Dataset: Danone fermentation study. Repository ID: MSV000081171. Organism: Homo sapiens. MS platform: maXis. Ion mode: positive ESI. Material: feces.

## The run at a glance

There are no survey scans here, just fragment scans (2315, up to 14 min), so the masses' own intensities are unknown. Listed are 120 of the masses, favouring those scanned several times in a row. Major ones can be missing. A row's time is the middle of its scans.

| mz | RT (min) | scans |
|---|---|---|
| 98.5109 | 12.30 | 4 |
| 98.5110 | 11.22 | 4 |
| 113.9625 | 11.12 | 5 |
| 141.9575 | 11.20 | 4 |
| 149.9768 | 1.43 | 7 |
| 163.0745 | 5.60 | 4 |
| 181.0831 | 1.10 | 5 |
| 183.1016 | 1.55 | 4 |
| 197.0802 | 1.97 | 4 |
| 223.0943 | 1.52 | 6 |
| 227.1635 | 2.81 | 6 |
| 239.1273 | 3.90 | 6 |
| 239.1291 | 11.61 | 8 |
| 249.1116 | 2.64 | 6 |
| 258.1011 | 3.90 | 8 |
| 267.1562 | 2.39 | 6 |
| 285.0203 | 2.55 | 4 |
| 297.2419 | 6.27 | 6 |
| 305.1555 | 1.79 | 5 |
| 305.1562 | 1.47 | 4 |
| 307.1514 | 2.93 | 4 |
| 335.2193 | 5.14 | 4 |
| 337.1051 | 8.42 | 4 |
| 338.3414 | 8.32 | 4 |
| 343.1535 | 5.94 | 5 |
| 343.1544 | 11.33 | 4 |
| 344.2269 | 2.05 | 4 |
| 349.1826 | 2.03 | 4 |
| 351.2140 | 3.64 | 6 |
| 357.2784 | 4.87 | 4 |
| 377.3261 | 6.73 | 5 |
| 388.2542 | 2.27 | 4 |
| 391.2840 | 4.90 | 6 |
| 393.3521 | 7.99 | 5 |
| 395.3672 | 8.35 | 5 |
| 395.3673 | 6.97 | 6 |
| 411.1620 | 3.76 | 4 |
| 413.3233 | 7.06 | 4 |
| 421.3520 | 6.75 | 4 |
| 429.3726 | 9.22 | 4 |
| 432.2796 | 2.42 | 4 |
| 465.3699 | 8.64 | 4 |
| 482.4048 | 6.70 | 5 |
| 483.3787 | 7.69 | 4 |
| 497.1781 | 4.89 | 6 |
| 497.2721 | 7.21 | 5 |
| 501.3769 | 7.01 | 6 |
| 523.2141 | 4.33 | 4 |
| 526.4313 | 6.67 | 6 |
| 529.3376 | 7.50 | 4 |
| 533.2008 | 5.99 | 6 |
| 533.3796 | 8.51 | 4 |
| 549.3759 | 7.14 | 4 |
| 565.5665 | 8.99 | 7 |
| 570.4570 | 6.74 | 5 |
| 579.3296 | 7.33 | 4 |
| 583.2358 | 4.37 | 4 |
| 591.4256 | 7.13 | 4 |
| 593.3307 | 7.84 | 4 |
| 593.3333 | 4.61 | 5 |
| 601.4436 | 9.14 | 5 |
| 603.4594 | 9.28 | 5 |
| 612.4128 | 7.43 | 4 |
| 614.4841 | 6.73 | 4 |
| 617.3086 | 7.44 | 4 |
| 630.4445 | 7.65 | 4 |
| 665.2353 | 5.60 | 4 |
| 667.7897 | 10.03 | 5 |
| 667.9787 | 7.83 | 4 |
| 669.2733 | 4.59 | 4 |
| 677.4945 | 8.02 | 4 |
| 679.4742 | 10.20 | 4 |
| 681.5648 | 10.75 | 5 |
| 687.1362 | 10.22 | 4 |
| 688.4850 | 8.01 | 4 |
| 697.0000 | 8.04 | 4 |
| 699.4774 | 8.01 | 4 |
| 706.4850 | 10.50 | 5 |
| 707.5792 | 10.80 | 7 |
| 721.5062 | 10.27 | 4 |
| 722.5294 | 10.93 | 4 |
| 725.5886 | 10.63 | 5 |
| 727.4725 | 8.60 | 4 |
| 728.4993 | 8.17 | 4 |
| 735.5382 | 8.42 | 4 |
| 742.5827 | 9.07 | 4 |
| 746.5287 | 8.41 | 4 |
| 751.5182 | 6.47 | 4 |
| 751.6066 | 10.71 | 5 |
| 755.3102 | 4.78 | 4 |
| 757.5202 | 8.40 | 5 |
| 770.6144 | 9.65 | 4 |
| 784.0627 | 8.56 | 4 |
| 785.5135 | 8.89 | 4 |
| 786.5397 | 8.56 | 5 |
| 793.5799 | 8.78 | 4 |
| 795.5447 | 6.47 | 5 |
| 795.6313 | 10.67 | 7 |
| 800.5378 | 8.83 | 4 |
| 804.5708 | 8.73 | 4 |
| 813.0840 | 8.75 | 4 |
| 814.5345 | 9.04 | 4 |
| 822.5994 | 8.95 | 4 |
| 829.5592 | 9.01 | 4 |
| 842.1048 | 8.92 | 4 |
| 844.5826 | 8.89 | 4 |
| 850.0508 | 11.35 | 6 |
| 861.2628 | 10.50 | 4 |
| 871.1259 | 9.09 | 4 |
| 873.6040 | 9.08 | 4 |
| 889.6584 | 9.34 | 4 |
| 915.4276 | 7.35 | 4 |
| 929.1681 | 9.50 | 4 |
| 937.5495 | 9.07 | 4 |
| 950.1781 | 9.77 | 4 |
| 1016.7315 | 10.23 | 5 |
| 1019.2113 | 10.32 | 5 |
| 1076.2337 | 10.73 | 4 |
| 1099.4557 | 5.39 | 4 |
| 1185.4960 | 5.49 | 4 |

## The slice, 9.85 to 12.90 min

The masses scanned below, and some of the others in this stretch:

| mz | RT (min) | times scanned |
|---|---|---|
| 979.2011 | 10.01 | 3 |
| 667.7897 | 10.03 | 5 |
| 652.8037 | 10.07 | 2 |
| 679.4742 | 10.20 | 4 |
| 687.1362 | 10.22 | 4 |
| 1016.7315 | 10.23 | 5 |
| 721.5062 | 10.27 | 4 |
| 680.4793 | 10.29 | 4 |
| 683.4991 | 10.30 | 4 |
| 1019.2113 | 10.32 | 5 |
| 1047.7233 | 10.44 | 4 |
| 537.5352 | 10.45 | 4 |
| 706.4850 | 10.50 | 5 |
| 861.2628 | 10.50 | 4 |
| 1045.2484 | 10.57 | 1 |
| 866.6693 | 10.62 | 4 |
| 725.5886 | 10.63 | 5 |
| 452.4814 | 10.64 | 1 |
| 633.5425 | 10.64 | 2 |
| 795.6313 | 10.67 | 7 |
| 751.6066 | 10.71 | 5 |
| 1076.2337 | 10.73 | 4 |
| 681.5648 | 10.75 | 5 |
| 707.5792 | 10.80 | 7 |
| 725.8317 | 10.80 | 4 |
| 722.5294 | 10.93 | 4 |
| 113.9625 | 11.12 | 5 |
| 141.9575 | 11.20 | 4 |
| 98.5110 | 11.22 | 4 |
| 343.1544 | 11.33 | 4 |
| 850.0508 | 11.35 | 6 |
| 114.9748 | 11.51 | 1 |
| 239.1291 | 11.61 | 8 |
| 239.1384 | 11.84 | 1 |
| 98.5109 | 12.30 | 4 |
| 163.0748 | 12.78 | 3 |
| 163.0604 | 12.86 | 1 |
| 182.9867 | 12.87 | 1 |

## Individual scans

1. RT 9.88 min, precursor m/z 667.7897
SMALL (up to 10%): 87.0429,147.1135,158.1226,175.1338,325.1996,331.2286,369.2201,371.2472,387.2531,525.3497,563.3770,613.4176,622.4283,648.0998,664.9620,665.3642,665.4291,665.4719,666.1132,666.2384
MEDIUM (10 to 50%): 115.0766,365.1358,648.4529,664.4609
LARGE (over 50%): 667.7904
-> Reads as inorganic or metal-containing ion. This scan alone may not settle the call.

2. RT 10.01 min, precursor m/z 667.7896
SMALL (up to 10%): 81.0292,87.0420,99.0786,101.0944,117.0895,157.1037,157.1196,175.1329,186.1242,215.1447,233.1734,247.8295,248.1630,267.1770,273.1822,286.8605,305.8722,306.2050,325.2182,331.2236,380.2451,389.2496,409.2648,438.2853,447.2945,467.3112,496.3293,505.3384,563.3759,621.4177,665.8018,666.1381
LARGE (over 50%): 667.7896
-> Reads as inorganic or metal-containing ion. This scan alone may not settle the call.

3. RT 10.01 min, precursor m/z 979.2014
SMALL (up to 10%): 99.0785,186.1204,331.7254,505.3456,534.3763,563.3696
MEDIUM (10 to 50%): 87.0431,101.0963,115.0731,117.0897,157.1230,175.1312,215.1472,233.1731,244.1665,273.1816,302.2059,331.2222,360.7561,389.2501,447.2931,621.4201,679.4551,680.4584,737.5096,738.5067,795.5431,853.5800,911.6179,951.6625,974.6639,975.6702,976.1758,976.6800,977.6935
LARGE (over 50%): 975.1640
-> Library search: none. Formula: undetermined. Fragments with one fitting formula: 101.0963 C6H13O+, 87.0431 C4H7O2+.

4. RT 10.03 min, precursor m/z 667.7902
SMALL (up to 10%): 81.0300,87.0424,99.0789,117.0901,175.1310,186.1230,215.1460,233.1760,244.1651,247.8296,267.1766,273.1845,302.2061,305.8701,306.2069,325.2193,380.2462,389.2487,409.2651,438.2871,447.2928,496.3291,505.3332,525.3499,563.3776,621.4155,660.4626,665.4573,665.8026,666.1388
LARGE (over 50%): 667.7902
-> Reads as inorganic or metal-containing ion. This scan alone may not settle the call.

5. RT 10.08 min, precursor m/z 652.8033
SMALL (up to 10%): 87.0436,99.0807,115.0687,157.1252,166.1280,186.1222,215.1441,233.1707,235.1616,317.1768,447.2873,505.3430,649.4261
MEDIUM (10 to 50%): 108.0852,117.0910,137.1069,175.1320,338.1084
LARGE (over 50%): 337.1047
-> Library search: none. Formula: undetermined. Fragments with one fitting formula: 137.1069 C8H13N2+, 117.0910 C6H13O2+, 99.0807 C6H11O+, 87.0436 C4H7O2+.

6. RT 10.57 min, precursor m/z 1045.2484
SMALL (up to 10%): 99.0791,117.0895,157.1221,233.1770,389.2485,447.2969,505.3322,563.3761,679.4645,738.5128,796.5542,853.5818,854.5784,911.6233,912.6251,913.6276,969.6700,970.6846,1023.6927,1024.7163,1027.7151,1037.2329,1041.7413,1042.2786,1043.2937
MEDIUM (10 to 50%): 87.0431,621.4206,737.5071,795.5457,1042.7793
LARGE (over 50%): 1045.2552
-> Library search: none. Formula: undetermined. Fragments with one fitting formula: 157.1221 C9H17O2+, 87.0431 C4H7O2+.

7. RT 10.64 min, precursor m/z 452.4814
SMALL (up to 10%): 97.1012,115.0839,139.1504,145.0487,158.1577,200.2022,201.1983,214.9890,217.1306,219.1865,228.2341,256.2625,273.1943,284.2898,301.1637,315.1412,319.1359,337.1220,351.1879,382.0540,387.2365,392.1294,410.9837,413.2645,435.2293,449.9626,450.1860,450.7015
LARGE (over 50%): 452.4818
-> Ion formula probably C30H62NO+. This scan alone may not settle the call.

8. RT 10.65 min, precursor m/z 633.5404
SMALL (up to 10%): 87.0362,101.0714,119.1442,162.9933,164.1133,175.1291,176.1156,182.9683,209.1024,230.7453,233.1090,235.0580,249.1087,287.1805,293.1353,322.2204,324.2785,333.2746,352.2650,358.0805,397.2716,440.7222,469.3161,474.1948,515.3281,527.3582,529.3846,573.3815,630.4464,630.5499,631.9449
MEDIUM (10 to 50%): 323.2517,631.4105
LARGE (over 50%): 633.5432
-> Ion formula probably C38H74NaO5+. Another ion of the same compound would help confirm this.

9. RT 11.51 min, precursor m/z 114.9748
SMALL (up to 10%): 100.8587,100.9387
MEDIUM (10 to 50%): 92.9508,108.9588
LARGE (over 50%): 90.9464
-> Reads as inorganic or metal-containing ion.

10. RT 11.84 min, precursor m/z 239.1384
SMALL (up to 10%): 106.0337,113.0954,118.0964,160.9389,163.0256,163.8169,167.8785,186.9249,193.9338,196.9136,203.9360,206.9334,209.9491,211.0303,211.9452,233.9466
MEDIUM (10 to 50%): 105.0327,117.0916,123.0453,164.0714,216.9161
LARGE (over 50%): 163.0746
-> Ion formula probably C12H19N2O3+.
Annotated peaks:
- 105.0327 C7H5O+
- 113.0954 C7H13O+
- 163.0746 C10H11O2+ (loss of C2H8N2O)

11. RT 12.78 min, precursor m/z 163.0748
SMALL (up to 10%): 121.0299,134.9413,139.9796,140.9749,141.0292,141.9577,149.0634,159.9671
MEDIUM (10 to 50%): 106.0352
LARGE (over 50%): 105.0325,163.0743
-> Ion C10H11O2+, likely [M+H]+ of C10H10O2; structure open.
Annotated peaks:
- 105.0325 C7H5O+ (loss of C3H6O)
- 163.0743 C10H11O2+ precursor

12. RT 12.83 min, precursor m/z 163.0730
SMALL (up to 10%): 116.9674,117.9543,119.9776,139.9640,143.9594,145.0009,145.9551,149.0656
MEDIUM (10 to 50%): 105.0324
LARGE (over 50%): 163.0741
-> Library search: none. Formula: undetermined.

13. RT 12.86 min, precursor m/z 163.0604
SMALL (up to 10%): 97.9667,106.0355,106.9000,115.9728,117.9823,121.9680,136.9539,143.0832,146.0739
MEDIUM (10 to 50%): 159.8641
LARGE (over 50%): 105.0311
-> Ion formula probably C7H7N4O+. This scan alone may not settle the call.
Annotated peaks:
- 105.0311 C5H3N3+•

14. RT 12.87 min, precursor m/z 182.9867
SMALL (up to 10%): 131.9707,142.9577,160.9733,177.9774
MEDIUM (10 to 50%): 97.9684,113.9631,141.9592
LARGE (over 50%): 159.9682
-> Reads as inorganic or metal-containing ion.

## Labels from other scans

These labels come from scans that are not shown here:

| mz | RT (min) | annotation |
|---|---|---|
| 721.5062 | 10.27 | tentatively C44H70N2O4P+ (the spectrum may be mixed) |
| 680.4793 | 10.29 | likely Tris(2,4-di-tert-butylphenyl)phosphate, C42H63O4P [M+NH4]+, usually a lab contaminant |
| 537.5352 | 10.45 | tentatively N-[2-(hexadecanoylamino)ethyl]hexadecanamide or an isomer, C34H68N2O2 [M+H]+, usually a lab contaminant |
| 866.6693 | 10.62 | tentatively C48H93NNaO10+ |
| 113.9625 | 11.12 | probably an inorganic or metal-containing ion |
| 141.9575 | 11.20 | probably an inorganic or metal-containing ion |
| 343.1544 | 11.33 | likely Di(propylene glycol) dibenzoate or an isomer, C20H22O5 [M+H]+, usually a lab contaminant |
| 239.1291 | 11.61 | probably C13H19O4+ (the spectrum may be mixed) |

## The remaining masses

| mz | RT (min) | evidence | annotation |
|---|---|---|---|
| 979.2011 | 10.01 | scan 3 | unassigned |
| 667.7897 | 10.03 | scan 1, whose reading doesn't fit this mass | unassigned |
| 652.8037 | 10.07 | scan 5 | unassigned |
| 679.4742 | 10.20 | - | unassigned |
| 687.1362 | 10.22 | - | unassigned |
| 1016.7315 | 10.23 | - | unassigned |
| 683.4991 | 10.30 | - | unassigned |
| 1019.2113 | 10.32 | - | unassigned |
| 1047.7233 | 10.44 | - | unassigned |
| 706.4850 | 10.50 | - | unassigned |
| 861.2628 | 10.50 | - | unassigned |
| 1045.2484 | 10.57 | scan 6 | unassigned |
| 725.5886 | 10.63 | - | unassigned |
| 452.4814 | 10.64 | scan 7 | tentatively C30H62NO+ |
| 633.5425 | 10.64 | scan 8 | tentatively C38H74NaO5+ |
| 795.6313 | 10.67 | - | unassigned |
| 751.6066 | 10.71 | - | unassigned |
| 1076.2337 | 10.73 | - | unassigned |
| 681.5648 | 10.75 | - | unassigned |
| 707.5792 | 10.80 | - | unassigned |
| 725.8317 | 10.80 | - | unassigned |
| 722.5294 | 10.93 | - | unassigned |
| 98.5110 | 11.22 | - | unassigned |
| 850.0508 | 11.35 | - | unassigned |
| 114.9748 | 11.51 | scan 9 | probably an inorganic or metal-containing ion |
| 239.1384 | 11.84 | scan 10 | tentatively C12H19N2O3+ |
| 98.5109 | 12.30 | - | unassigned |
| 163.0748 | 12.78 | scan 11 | probably C10H10O2 [M+H]+ |
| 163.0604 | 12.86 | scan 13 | tentatively C7H7N4O+ |
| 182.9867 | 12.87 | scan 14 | probably an inorganic or metal-containing ion |